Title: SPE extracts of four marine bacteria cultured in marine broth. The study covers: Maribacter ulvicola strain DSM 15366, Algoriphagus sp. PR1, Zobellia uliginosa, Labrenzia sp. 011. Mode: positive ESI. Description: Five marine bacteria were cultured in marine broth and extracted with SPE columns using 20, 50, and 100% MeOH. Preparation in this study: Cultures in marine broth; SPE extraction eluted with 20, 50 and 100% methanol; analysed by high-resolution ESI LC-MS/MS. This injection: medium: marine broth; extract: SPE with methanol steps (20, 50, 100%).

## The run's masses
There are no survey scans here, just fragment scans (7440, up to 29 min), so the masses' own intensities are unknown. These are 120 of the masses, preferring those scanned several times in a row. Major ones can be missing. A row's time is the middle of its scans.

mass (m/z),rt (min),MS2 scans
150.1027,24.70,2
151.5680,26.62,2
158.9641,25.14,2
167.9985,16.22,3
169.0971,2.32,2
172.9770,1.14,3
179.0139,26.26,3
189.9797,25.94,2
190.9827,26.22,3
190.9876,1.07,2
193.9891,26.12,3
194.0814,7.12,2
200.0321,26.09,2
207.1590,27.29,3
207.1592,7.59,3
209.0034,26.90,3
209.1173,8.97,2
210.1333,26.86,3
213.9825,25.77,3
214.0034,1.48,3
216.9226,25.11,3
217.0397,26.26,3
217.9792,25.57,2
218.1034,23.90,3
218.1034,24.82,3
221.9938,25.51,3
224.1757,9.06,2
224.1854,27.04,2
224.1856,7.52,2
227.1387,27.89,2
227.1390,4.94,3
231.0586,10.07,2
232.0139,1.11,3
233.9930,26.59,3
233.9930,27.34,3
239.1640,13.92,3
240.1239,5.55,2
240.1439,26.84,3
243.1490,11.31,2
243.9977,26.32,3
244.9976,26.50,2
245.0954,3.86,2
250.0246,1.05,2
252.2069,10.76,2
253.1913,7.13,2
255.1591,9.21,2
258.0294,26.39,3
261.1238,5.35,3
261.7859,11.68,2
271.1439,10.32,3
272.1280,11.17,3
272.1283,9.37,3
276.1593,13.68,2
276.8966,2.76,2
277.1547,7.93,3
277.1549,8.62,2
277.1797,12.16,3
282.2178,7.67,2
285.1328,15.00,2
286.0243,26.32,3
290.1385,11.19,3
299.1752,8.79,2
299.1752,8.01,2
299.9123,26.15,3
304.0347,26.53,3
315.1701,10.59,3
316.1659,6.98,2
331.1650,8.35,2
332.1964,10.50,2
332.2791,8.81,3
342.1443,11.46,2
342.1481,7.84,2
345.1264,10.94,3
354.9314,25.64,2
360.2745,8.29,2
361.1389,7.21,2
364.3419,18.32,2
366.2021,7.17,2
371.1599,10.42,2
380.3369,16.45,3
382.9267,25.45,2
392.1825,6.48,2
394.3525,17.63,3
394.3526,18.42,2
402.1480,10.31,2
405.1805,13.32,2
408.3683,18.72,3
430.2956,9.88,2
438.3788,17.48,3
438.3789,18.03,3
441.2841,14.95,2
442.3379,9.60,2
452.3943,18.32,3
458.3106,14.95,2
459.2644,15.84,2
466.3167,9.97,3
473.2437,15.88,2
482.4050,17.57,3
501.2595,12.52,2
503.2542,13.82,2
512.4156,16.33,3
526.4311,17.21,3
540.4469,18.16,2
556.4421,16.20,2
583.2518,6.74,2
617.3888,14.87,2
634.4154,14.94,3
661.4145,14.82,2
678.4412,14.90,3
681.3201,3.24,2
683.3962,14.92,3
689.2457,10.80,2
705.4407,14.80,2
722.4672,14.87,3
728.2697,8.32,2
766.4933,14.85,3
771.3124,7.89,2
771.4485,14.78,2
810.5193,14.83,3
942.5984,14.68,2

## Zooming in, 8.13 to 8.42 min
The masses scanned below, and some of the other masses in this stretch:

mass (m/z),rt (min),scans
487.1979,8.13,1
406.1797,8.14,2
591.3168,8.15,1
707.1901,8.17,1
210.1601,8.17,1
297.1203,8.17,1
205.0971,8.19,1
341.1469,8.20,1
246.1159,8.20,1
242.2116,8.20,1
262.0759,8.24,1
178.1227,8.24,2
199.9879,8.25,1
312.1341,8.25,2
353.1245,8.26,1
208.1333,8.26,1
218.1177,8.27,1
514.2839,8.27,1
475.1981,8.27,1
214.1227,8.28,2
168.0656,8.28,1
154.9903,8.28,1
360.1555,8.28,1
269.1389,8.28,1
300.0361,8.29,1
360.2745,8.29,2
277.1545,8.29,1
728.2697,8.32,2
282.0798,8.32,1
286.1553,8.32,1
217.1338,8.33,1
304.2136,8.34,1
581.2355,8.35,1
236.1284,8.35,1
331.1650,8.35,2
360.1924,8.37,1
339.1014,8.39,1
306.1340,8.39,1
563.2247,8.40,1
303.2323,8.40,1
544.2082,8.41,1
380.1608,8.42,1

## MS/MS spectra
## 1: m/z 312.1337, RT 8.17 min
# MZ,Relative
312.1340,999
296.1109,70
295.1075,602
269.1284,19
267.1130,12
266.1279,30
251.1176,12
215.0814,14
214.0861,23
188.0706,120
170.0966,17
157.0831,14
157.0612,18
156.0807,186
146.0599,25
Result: Likely formula C17H17N3O3 ([M+H]+, ion C17H18N3O3+).
Assigned peaks: 312.1340 = C17H18N3O3+ (precursor); 295.1075 = C17H15N2O3+; 266.1279 = C16H16N3O+; 188.0706 = C11H10NO2+; 156.0807 = C11H10N+; 146.0599 = C9H8NO+

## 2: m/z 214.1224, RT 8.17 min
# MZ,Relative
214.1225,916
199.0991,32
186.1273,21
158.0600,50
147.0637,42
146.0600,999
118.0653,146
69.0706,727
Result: Ion formula C14H16NO+; adduct and structure open.
Assigned peaks: 214.1225 = C14H16NO+ (precursor); 158.0600 = C10H8NO+; 146.0600 = C9H8NO+; 118.0653 = C8H8N+; 69.0706 = C5H9+

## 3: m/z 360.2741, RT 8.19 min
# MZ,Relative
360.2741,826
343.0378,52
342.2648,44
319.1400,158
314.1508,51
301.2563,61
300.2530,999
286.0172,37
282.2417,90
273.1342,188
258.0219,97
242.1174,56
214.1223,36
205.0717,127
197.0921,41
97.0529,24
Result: Likely formula C19H37NO5 ([M+H]+, ion C19H38NO5+).
Assigned peaks: 360.2741 = C19H38NO5+ (precursor); 342.2648 = C19H36NO4+; 300.2530 = C17H34NO3+; 282.2417 = C17H32NO2+
Chance of each structure for C19H37NO5 [M+H]+: 29% 3-[2-carboxyethyl(3-decoxypropyl)amino]propanoic acid, CCCCCCCCCCOCCCN(CCC(=O)O)CCC(=O)O; 5% CC(C)CCCCCCCOCCCN(CCC(=O)O)CCC(=O)O; 66% other

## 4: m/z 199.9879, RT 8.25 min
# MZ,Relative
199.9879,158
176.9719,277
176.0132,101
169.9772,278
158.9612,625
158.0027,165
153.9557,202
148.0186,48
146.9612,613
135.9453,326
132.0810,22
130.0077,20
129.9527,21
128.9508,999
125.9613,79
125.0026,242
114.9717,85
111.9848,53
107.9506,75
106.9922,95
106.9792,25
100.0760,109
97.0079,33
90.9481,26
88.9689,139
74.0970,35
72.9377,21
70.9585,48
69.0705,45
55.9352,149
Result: Reads as inorganic or metal-containing ion.

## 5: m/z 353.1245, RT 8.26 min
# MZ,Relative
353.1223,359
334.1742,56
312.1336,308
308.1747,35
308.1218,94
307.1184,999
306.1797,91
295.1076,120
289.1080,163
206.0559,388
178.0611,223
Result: Likely formula C18H16N4O4 ([M+H]+, ion C18H17N4O4+).
Assigned peaks: 353.1223 = C18H17N4O4+ (precursor); 307.1184 = C17H15N4O2+; 295.1076 = C17H15N2O3+; 289.1080 = C17H13N4O+; 206.0559 = C9H8N3O3+; 178.0611 = C8H8N3O2+

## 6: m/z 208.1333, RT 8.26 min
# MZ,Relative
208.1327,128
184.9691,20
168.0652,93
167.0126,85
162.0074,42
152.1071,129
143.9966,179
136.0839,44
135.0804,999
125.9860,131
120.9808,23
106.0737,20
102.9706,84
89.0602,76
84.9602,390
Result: Ion formula C12H18NO2+; adduct and structure open.
Assigned peaks: 208.1327 = C12H18NO2+ (precursor); 152.1071 = C9H14NO+; 135.0804 = C9H11O+

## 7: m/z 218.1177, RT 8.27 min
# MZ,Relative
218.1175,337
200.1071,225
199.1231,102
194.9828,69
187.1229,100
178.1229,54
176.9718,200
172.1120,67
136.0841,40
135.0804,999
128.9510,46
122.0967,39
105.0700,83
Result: Likely formula C13H15NO2 ([M+H]+, ion C13H16NO2+).
Assigned peaks: 218.1175 = C13H16NO2+ (precursor); 200.1071 = C13H14NO+; 172.1120 = C12H14N+; 135.0804 = C9H11O+; 105.0700 = C8H9+

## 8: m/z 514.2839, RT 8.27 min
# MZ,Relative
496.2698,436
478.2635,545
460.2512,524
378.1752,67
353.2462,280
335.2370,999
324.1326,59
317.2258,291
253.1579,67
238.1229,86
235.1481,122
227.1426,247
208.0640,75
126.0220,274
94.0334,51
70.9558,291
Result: Likely formula C26H43NO7S ([M+H]+, ion C26H44NO7S+). Likely class: Steroids and steroid derivatives.
Assigned peaks: 496.2698 = C26H42NO6S+; 478.2635 = C26H40NO5S+; 460.2512 = C26H38NO4S+; 353.2462 = C24H33O2+; 335.2370 = C24H31O+; 317.2258 = C24H29+; 253.1579 = C18H21O+; 238.1229 = C16H16NO+; 235.1481 = C18H19+; 227.1426 = C16H19O+; 208.0640 = C7H14NO4S+; 126.0220 = C2H8NO3S+
Chance of each structure for C26H43NO7S [M+H]+: 38% 7-oxo-taurodeoxycholate, CC(CCC(=O)NCCS(=O)(=O)O)C1CCC2C3C(=O)CC4CC(O)CCC4(C)C3CC(O)C12C; 4% CC(CCC(=O)NCCS(=O)(=O)O)C1CCC23C4C(CC(O)C12C)C1(C)CCC(O)CC1CC43O; 58% other

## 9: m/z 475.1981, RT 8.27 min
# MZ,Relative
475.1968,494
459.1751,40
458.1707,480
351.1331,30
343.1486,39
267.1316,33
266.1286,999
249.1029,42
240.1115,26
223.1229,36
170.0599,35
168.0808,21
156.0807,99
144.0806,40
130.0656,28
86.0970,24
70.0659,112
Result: Likely formula C26H26N4O5 ([M+H]+, ion C26H27N4O5+).
Assigned peaks: 475.1968 = C26H27N4O5+ (precursor); 458.1707 = C26H24N3O5+; 266.1286 = C16H16N3O+; 249.1029 = C16H13N2O+; 156.0807 = C11H10N+; 70.0659 = C4H8N+
Chance of each structure for C26H26N4O5 [M+H]+: 17% COC(=O)c1ccc(C(=O)OC)c(NC(=O)N2CCC3(CC2)Nc2ccccc2-n2cccc23)c1; 83% other

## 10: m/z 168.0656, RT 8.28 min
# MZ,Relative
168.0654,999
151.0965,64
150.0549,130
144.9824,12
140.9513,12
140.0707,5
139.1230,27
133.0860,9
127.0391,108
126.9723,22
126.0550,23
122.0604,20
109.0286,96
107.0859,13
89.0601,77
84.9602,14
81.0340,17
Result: Ion formula C8H10NO3+; adduct and structure open.
Assigned peaks: 168.0654 = C8H10NO3+ (precursor); 150.0549 = C8H8NO2+; 140.0707 = C7H10NO2+; 127.0391 = C6H7O3+; 126.0550 = C6H8NO2+; 122.0604 = C7H8NO+; 109.0286 = C6H5O2+; 81.0340 = C5H5O+

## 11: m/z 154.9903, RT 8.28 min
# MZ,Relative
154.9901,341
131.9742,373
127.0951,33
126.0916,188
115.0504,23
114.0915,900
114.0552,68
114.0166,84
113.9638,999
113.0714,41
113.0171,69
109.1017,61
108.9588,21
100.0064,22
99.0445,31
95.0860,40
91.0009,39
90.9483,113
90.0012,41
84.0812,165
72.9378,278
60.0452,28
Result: Reads as iron adduct ion (FeC4H7N2O+).

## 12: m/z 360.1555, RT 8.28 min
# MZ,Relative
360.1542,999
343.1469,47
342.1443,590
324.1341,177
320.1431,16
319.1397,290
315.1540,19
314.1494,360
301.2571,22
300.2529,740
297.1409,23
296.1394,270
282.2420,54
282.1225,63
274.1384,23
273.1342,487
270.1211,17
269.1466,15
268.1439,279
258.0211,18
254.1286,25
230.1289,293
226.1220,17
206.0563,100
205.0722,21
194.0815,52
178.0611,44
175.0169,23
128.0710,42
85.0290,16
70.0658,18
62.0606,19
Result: Likely formula C18H21N3O5 ([M+H]+, ion C18H22N3O5+).
Assigned peaks: 360.1542 = C18H22N3O5+ (precursor); 342.1443 = C18H20N3O4+; 324.1341 = C18H18N3O3+; 319.1397 = C17H21NO5+•; 314.1494 = C17H20N3O3+; 296.1394 = C17H18N3O2+; 282.1225 = C16H16N3O2+; 268.1439 = C16H18N3O+; 230.1289 = C13H16N3O+; 206.0563 = C9H8N3O3+; 194.0815 = C10H12NO3+; 178.0611 = C8H8N3O2+; 128.0710 = C6H10NO2+

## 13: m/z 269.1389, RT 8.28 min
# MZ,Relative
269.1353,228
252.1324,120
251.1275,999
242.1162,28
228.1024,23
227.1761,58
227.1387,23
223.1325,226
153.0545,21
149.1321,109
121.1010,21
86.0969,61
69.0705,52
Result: Tentative composition C14H21O5+.
Assigned peaks: 269.1353 = C14H21O5+ (precursor); 251.1275 = C14H19O4+; 223.1325 = C13H19O3+; 149.1321 = C11H17+; 69.0705 = C5H9+

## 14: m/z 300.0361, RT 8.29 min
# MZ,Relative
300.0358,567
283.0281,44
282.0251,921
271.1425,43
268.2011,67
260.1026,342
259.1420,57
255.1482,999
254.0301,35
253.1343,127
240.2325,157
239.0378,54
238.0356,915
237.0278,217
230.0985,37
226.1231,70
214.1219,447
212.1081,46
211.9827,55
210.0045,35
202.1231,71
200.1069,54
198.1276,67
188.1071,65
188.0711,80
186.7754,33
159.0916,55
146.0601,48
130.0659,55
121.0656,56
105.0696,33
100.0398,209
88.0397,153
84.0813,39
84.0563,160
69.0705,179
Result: Neutral losses: H2O to 282.0251. Low-mass fragments fit 100.0398 C4H6NO2+, 88.0397 C3H6NO2+, 69.0705 C5H9+.

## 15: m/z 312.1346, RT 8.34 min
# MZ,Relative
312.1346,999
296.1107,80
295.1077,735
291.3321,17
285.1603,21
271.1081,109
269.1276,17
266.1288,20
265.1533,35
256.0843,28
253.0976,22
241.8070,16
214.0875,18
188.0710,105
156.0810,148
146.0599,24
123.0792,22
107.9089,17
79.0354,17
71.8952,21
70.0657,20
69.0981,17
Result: Likely formula C17H17N3O3 ([M+H]+, ion C17H18N3O3+).
Assigned peaks: 312.1346 = C17H18N3O3+ (precursor); 295.1077 = C17H15N2O3+; 271.1081 = C15H15N2O3+; 188.0710 = C11H10NO2+; 156.0810 = C11H10N+

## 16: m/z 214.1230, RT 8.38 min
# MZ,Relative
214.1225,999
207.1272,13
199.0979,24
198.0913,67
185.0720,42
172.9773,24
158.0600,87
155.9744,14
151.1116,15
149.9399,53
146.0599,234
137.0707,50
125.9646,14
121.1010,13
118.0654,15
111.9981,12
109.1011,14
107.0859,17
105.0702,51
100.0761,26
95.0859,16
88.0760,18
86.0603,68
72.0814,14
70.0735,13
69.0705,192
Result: Likely formula C14H15NO ([M+H]+, ion C14H16NO+).
Assigned peaks: 214.1225 = C14H16NO+ (precursor); 198.0913 = C13H12NO+; 158.0600 = C10H8NO+; 146.0599 = C9H8NO+; 121.1010 = C9H13+; 118.0654 = C8H8N+; 109.1011 = C8H13+; 107.0859 = C8H11+; 105.0702 = C8H9+; 100.0761 = C5H10NO+; 95.0859 = C7H11+; 88.0760 = C4H10NO+; 86.0603 = C4H8NO+; 72.0814 = C4H10N+; 69.0705 = C5H9+

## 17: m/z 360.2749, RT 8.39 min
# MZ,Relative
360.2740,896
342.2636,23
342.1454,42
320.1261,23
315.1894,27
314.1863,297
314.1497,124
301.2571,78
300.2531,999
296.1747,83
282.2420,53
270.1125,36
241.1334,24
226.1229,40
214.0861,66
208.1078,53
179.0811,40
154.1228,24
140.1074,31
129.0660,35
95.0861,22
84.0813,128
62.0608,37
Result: Likely formula C19H37NO5 ([M+H]+, ion C19H38NO5+). Likely class: Carboxylic acids and derivatives.
Assigned peaks: 360.2740 = C19H38NO5+ (precursor); 300.2531 = C17H34NO3+; 282.2420 = C17H32NO2+; 84.0813 = C5H10N+
Chance of each structure for C19H37NO5 [M+H]+: 38% 3-[2-carboxyethyl(3-decoxypropyl)amino]propanoic acid, CCCCCCCCCCOCCCN(CCC(=O)O)CCC(=O)O; 14% CC(C)CCCCCCCOCCCN(CCC(=O)O)CCC(=O)O; 3% 3-(2-carboxyethylamino)-6-(8-methylnonoxy)hexanoic acid, CC(C)CCCCCCCOCCCC(CC(=O)O)NCCC(=O)O; 45% other

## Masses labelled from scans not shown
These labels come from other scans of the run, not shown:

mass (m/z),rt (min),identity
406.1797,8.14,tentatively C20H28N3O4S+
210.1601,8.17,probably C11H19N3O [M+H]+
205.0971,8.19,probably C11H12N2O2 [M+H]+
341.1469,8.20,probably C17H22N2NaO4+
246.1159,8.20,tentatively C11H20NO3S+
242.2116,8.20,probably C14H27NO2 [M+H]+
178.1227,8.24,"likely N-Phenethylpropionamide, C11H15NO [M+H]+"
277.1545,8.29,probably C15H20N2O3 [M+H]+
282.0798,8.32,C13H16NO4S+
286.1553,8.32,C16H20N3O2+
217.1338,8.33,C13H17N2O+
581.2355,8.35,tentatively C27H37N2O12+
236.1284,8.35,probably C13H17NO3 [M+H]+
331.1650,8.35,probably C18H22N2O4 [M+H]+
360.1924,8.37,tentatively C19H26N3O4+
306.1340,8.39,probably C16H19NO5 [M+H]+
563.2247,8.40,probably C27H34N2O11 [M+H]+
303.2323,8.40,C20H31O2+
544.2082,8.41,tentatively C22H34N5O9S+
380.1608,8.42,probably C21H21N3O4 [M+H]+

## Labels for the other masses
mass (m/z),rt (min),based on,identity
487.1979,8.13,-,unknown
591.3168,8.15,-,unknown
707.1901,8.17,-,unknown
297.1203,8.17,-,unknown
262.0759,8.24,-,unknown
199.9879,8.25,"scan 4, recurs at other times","probably an inorganic or metal-containing ion (perhaps background, or a peak's tail)"
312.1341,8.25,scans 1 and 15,probably C17H17N3O3 [M+H]+
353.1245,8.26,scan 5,probably C18H16N4O4 [M+H]+
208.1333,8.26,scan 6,C12H18NO2+
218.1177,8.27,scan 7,probably C13H15NO2 [M+H]+
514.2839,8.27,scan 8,probably C26H43NO7S [M+H]+
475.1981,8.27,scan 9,probably C26H26N4O5 [M+H]+
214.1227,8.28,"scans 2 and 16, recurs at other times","probably C14H15NO [M+H]+ (perhaps background, or a peak's tail)"
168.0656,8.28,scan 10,C8H10NO3+
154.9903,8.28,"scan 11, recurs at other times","probably an iron adduct ion (perhaps background, or a peak's tail)"
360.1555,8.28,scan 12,probably C18H21N3O5 [M+H]+
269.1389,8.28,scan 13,tentatively C14H21O5+
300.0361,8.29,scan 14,unknown
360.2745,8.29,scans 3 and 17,probably C19H37NO5 [M+H]+
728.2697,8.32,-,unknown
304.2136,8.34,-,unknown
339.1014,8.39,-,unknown